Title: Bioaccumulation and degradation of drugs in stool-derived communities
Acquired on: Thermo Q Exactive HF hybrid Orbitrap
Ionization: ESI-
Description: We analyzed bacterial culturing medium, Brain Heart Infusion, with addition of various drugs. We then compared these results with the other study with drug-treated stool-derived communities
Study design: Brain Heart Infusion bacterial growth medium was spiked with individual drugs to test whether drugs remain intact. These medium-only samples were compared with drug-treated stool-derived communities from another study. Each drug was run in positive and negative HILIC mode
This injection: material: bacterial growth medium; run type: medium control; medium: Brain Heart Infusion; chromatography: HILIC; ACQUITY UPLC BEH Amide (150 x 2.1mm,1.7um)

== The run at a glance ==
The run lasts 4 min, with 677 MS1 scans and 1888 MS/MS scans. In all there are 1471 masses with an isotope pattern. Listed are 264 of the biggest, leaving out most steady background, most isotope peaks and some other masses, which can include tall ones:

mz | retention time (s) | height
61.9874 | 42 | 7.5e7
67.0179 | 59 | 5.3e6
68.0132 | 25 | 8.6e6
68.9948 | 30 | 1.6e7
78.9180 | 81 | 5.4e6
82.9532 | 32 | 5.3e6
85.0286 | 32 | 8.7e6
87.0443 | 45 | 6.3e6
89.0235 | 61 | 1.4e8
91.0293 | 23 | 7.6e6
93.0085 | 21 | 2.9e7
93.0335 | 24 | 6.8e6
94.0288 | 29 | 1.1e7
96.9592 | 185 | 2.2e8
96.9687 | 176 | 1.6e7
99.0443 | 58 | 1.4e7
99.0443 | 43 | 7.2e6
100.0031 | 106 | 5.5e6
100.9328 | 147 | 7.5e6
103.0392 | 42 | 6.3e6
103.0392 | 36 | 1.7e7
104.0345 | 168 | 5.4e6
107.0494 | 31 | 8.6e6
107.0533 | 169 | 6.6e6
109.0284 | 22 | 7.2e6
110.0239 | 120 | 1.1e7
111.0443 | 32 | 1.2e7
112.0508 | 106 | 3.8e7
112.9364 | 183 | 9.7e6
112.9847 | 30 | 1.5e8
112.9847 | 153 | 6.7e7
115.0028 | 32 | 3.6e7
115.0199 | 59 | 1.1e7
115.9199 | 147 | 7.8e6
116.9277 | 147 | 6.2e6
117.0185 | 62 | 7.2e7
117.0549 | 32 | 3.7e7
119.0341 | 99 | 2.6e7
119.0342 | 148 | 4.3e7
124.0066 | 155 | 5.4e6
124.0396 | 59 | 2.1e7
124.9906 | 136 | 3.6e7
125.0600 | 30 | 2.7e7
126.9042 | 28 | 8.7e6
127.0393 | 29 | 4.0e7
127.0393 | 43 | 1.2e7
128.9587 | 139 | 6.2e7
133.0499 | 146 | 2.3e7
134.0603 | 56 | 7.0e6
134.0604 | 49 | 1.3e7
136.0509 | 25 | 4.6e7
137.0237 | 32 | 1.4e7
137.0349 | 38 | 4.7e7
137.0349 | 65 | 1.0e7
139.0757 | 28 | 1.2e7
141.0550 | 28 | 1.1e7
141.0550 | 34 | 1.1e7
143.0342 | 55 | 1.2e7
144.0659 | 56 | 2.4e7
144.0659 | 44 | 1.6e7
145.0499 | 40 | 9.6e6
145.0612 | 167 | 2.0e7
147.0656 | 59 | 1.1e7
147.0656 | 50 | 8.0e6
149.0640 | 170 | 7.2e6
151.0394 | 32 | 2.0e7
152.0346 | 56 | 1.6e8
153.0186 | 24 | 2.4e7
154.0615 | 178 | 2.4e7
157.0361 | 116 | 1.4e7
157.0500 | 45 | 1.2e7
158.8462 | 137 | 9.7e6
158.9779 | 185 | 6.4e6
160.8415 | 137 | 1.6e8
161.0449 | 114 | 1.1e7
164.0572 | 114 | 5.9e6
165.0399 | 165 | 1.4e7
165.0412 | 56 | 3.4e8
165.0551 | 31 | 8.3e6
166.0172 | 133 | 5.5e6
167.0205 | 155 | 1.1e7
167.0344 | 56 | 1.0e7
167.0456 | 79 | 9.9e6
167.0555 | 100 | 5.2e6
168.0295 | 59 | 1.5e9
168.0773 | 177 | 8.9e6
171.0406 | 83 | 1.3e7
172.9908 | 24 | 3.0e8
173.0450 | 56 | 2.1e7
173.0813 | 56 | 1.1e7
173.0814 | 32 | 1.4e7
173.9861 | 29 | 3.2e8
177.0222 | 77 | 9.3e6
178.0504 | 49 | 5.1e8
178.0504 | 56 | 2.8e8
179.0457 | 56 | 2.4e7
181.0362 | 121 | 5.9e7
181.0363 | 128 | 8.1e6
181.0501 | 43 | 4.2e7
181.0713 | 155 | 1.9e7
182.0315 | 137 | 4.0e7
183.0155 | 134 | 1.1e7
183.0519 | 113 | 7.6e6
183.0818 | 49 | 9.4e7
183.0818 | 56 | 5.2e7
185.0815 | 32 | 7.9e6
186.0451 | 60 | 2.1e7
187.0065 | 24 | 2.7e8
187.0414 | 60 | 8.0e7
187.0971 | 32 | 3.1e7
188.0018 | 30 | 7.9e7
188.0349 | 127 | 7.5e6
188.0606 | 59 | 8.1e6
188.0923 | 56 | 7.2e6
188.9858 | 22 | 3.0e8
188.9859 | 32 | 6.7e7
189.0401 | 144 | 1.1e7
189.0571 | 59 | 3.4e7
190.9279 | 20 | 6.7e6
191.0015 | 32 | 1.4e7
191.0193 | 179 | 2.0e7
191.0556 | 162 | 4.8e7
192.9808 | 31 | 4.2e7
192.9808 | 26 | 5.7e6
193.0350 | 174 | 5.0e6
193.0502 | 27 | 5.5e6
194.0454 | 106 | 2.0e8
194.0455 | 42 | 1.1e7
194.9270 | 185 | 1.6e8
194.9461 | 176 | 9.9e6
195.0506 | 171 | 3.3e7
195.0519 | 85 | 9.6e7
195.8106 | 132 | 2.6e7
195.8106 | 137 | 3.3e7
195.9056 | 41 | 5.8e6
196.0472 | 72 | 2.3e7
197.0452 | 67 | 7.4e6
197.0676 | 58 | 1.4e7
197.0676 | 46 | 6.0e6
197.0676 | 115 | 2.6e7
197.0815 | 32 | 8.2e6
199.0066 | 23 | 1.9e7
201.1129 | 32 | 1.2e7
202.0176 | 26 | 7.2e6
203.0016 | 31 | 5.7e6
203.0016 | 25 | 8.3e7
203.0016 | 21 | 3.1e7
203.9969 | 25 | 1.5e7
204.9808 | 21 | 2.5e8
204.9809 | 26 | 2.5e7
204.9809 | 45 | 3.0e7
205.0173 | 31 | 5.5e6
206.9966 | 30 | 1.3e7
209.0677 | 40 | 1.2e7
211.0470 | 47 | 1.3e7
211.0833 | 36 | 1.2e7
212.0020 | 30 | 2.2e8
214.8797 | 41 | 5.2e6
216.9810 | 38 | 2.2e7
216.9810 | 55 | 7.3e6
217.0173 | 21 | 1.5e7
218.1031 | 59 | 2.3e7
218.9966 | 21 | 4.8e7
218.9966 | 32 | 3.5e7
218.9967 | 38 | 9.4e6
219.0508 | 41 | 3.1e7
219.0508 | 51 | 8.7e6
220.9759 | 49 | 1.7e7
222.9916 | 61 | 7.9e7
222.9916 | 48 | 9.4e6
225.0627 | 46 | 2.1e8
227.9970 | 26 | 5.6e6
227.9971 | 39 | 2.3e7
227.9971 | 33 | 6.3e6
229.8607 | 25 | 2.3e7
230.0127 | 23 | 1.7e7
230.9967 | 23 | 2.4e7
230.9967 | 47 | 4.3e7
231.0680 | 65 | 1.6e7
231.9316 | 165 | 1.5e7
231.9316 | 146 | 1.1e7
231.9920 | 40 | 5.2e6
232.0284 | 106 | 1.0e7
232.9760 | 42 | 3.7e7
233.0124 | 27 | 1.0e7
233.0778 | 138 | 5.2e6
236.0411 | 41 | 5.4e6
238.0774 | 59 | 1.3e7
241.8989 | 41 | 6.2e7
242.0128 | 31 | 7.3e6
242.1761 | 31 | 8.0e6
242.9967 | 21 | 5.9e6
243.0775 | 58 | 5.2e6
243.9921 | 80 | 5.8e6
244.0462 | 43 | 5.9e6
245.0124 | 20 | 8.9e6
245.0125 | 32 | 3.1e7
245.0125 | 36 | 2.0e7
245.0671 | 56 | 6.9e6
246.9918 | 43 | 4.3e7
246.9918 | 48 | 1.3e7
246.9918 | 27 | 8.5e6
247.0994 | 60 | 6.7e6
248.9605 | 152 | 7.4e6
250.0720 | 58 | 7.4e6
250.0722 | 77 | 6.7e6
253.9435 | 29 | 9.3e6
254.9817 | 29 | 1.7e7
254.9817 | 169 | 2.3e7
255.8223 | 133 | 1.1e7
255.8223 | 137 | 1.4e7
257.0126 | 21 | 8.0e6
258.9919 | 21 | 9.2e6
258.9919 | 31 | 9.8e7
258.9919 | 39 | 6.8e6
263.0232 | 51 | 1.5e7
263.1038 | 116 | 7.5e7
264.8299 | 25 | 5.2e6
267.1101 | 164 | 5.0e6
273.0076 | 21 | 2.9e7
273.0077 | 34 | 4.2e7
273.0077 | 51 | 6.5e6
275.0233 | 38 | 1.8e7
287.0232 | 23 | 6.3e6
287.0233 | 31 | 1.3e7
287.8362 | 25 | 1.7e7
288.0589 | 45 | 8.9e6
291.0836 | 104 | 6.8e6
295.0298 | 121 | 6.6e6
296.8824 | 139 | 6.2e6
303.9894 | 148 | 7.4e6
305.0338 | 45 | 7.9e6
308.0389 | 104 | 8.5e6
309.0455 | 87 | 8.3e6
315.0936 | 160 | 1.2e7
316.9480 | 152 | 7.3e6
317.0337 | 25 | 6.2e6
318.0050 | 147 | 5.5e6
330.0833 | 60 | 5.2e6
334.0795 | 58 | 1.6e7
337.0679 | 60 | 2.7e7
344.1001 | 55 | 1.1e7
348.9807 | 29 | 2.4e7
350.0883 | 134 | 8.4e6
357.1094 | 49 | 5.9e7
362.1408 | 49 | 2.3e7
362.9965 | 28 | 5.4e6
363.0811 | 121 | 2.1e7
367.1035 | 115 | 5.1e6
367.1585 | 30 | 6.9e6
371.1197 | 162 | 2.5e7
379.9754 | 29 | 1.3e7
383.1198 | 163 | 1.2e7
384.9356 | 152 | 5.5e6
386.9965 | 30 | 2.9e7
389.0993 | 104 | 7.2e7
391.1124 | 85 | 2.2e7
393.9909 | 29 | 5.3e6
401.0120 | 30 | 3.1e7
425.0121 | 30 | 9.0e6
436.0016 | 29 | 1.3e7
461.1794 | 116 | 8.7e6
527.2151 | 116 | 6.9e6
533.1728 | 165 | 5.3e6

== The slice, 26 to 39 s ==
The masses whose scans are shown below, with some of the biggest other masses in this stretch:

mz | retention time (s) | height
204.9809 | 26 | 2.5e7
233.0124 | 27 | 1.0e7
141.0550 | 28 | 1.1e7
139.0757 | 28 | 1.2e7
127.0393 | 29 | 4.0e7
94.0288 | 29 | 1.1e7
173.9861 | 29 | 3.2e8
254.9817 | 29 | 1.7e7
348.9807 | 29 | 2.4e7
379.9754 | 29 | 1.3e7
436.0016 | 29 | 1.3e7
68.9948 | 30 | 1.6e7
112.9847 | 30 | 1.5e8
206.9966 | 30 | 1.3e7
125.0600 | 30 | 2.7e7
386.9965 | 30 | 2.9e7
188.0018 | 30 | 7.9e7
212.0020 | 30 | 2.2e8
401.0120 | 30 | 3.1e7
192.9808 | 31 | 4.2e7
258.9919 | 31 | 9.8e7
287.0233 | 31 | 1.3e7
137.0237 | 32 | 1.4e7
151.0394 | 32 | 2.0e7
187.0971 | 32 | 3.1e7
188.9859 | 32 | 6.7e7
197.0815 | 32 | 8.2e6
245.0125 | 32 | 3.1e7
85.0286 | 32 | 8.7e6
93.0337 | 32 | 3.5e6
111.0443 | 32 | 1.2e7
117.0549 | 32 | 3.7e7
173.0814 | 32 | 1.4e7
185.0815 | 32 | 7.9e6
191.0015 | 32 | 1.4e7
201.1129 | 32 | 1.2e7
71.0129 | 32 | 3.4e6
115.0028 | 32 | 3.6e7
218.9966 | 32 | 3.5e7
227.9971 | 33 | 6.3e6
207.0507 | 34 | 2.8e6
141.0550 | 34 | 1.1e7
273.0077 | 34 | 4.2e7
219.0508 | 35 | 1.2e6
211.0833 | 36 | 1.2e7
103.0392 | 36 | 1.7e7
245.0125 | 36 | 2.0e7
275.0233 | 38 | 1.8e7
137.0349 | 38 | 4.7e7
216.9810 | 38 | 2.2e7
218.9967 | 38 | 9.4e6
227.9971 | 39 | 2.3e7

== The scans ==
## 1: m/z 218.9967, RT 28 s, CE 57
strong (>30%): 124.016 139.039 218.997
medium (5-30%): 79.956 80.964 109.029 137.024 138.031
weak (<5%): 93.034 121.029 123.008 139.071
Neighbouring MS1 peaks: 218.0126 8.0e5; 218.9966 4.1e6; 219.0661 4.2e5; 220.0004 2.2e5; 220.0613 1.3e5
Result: Level 3: related to the [M-H]- ion of p-Cresol sulfate, Cc1ccc(OS(=O)(=O)O)cc1, with +O2 (+31.9898 Da). 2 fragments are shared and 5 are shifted. That gives C7H8O6S ([M-H]-). Likely change: two more oxygens. The scaffold is a hypothesis.

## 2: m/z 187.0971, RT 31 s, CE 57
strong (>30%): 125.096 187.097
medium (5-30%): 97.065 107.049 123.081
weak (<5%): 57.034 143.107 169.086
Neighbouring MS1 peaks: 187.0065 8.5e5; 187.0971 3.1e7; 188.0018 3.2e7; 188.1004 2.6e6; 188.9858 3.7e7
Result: Azelaic acid, C9H16O4, [M-H]-, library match (level 2). SMILES C(CCCCC(=O)O)CCC(=O)O. (Fatty Acyls)

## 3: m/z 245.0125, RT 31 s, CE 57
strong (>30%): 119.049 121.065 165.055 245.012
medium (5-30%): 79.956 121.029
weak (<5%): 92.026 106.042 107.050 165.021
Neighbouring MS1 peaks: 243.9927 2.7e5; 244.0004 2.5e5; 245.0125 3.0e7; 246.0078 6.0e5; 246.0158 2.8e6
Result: Assigned ions: 165.055 C9H9O3-, 121.065 C8H9O-, 119.049 C8H7O-. 3-(3-Hydroxyphenyl)propionic acid sulfate, C9H10O6S, [M-H]-, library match (level 2). SMILES O=C(O)CCc1cccc(OS(=O)(=O)O)c1. (Phenylpropanoic acids)

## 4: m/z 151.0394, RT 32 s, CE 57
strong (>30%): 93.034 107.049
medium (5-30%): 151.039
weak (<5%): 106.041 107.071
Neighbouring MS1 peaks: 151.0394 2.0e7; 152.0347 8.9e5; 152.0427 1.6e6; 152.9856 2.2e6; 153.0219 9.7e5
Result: Fragment formulas: 107.049 C7H7O-, 93.034 C6H5O-. C8H7O3-; most likely C8H8O3 as [M-H]-. No structure assigned.
Structure candidates for C8H8O3 [M-H]-, most likely first: 21% Phenoxyacetic acid, O=C(O)COc1ccccc1; 79% other

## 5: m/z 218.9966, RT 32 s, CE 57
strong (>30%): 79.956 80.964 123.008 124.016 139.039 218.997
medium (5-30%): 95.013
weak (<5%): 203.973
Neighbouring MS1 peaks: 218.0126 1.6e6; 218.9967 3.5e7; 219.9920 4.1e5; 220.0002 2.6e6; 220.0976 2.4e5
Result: Fragment formulas: 139.039 C7H7O3-, 95.013 C5H3O2-, 80.964 HO3S-. C7H7O6S-; most likely C7H8O6S as [M-H]-. No structure assigned. Class: Organic sulfuric acids and derivatives.
Structure candidates for C7H8O6S [M-H]-, most likely first: 14% (4-hydroxy-2-methoxyphenyl) hydrogen sulfate, COc1cc(O)ccc1OS(=O)(=O)O; 9% COc1cc(OS(=O)(=O)O)ccc1O (in silico); 77% other

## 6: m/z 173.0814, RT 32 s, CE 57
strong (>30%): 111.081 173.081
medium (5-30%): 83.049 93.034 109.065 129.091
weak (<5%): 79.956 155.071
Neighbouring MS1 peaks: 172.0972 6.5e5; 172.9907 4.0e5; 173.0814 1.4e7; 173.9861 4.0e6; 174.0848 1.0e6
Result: Neutral formula C8H14O4 ([M-H]-); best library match Suberic acid, SMILES O=C(O)CCCCCCC(=O)O. Shorthand FA 8:1;O2. Isomers are not excluded. Belongs to Fatty Acyls.

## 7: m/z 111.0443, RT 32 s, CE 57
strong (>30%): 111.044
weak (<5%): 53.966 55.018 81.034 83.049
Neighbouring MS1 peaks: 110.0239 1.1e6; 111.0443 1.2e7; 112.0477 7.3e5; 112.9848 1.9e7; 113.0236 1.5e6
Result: Assigned ions: 83.049 C5H7O-, 81.034 C5H5O-, 55.018 C3H3O-. The ion is C6H7O2-.

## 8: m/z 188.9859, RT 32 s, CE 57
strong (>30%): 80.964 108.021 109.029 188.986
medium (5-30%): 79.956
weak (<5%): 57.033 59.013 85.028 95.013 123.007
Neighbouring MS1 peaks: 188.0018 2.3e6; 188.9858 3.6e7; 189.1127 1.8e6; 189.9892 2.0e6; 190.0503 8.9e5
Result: The ion is C6H5O5S-. Class: Benzene and substituted derivatives.

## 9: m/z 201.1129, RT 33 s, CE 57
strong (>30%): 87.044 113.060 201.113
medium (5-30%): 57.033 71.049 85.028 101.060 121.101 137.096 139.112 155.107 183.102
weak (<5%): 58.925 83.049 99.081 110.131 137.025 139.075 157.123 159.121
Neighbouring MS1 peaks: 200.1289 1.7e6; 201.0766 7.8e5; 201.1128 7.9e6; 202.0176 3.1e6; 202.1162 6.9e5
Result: The ion is C10H17O4-. Class: Fatty Acyls.

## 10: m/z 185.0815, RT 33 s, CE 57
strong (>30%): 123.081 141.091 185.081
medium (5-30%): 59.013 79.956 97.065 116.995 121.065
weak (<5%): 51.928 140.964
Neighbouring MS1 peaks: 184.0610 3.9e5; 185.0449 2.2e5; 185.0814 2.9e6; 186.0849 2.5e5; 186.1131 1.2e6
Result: C9H13O4-; most likely C9H14O4 as [M-H]-. No structure assigned.

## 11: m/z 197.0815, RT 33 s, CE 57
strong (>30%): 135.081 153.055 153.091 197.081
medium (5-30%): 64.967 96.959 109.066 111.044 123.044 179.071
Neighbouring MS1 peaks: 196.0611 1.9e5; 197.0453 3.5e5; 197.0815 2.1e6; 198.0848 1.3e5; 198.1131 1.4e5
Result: Peaks explained: 153.091 C9H13O2-, 153.055 C8H9O3-, 135.081 C9H11O-, 109.066 C7H9O-. The ion is C10H13O4-.

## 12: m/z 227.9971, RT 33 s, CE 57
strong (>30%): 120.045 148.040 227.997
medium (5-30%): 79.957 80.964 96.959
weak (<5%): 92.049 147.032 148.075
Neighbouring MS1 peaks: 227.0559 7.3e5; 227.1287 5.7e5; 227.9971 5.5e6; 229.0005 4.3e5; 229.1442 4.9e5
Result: C8H6NO5S-; most likely C8H7NO5S as [M-H]-. No structure assigned.
Structure candidates for C8H7NO5S [M-H]-, most likely first: 24% (2-oxo-1,3-dihydroindol-5-yl) hydrogen sulfate, O=C1Cc2cc(OS(=O)(=O)O)ccc2N1; 6% (5-hydroxy-1H-indol-6-yl) hydrogen sulfate, O=S(=O)(O)Oc1cc2[nH]ccc2cc1O; 5% 5,6-dihydroxyindole-1-sulfonic acid, O=S(=O)(O)n1ccc2cc(O)c(O)cc21; 65% other

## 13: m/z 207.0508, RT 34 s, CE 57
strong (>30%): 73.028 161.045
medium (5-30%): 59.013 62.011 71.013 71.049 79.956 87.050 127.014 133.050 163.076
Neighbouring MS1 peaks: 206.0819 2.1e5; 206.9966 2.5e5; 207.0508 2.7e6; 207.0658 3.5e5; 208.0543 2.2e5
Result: The ion is C7H11O7-.

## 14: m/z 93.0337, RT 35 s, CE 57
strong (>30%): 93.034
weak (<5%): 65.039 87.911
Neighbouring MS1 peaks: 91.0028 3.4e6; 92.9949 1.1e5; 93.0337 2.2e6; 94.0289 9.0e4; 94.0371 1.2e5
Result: Elutes with scan 6, which has this ion among its fragments, so it may be a piece broken off in the ion source. From this scan alone: The ion is C6H5O-. May be an in-source fragment.

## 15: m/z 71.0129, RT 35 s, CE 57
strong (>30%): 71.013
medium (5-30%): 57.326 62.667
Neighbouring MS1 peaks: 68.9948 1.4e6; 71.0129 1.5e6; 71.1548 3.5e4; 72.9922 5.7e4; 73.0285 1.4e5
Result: The ion is C3H3O2-. May be an in-source fragment.

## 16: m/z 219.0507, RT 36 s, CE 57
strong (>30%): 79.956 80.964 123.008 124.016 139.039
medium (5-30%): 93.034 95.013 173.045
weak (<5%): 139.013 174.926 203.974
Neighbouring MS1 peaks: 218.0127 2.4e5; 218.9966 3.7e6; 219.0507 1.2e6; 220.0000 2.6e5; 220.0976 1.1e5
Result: Fragment formulas: 139.039 C7H7O3-, 95.013 C5H3O2-, 93.034 C6H5O-. Ion formula probably C8H11O7-. The spectrum may be mixed.

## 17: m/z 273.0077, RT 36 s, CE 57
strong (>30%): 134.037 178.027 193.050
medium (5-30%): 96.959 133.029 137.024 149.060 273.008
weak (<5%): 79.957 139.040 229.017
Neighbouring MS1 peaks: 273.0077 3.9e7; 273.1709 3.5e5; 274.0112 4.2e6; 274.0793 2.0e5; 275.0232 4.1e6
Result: Tentatively ferulic acid 4-sulfate, COc1cc(C=CC(=O)O)ccc1OS(=O)(=O)O (C10H10O7S, [M-H]-). Class: Cinnamic acids and derivatives.
Structure candidates for C10H10O7S [M-H]-, most likely first: 56% ferulic acid 4-sulfate, COc1cc(C=CC(=O)O)ccc1OS(=O)(=O)O; 9% Isoferulic acid 3-sulfate, COc1ccc(C=CC(=O)O)cc1OS(=O)(=O)O; 35% other

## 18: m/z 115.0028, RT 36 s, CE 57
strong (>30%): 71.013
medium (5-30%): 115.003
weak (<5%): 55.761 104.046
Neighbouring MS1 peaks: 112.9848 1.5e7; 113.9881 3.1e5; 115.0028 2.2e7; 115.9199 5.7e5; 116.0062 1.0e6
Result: C4H3O4-; most likely C4H4O4 as [M-H]-. No structure assigned. This scan alone may not settle the call.
Structure candidates for C4H4O4 [M-H]-, most likely first: 20% Fumaric acid, O=C(O)C=CC(=O)O; 5% 3-hydroxy-4-oxobut-2-enoic acid, O=CC(O)=CC(=O)O; 75% other

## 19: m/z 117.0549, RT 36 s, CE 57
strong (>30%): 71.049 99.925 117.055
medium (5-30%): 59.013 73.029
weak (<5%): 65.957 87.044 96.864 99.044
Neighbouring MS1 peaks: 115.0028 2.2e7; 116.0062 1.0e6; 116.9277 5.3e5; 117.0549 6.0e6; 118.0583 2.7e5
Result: The ion is C5H9O3-.

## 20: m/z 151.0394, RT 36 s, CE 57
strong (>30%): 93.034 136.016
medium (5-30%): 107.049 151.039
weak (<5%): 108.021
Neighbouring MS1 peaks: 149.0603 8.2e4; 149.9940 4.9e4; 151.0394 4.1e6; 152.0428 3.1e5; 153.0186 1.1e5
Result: C8H7O3-; most likely C8H8O3 as [M-H]-. No structure assigned.
Structure candidates for C8H8O3 [M-H]-, most likely first: 11% Phenoxyacetic acid, O=C(O)COc1ccccc1; 89% other

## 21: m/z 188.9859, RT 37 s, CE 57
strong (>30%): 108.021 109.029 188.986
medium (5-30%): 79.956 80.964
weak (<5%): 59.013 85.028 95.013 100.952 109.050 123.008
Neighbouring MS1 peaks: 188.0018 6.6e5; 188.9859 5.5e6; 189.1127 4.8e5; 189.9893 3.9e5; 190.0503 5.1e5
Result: The ion is C6H5O5S-. Class: Benzene and substituted derivatives.

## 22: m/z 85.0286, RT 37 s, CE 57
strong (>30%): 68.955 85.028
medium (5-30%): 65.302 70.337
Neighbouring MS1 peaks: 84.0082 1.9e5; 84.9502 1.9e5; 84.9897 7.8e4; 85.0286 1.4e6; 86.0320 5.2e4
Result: Appears at about the same time as scan 9, which has this ion among its fragments, so it may be a piece formed before the scan. From this scan alone: The ion is C4H5O2-. May be an in-source fragment.

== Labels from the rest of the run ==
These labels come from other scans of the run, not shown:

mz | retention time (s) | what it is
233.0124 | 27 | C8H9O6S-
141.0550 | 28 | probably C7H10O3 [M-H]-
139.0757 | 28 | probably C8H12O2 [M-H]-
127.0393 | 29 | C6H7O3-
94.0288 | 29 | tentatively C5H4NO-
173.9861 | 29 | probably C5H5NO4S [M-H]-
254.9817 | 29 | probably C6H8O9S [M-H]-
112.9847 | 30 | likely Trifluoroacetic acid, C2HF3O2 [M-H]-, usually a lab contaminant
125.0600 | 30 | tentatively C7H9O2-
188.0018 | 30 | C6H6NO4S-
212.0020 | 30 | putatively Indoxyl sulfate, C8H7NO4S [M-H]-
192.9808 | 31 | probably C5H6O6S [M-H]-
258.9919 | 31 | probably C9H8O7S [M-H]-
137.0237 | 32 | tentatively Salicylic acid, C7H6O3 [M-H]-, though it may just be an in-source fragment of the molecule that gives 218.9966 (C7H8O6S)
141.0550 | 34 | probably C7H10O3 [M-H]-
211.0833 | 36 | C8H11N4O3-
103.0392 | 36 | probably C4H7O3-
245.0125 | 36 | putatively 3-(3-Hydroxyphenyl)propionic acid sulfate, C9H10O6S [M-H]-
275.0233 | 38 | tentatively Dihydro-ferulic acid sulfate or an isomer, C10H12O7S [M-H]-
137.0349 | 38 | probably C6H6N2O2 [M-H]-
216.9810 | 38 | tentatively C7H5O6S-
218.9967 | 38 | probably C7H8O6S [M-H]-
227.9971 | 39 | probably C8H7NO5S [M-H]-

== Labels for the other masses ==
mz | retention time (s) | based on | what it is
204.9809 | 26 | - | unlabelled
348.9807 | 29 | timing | probably [2M-H]- of the molecule that gives 173.9861 (C5H5NO4S)
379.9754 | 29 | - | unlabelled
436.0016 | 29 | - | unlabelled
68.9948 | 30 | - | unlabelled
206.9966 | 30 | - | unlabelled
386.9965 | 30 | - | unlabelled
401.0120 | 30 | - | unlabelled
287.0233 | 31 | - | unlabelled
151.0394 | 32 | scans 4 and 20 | probably C8H8O3 [M-H]-
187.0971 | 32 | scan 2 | putatively Azelaic acid, C9H16O4 [M-H]-
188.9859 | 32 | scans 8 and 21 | C6H5O5S-
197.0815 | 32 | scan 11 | C10H13O4-
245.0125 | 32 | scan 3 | putatively 3-(3-Hydroxyphenyl)propionic acid sulfate, C9H10O6S [M-H]-
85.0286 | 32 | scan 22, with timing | C4H5O2-, probably an in-source fragment of the molecule that gives 201.1129 (C10H17O4-)
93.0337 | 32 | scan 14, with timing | C6H5O-, probably an in-source fragment of the molecule that gives 173.0814 (putatively Suberic acid)
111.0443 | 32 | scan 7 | C6H7O2-
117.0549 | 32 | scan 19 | C5H9O3-
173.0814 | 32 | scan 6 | putatively Suberic acid, C8H14O4 [M-H]-
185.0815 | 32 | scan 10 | probably C9H14O4 [M-H]-
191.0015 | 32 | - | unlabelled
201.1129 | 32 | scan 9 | C10H17O4-
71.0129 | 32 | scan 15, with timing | C3H3O2-, probably an in-source fragment of the molecule that gives 115.0028 (C4H4O4)
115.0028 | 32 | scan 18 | probably C4H4O4 [M-H]-
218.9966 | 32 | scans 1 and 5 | probably C7H8O6S [M-H]-
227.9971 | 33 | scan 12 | probably C8H7NO5S [M-H]-
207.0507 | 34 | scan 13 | C7H11O7-
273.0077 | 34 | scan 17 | tentatively ferulic acid 4-sulfate, C10H10O7S [M-H]-
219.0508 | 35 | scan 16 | tentatively C8H11O7- (the spectrum may be mixed)

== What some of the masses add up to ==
- At 29 s, 2 masses probably come from one molecule, C5H5NO4S: 173.9861 [M-H]- and 348.9807 [2M-H]-.
- At 32 s, 2 masses probably come from one molecule, putatively Suberic acid (C8H14O4): 173.0814 [M-H]- and 93.0337 fragment.
- At 32 s, 2 masses probably come from one molecule, C4H4O4: 115.0028 [M-H]- and 71.0129 fragment.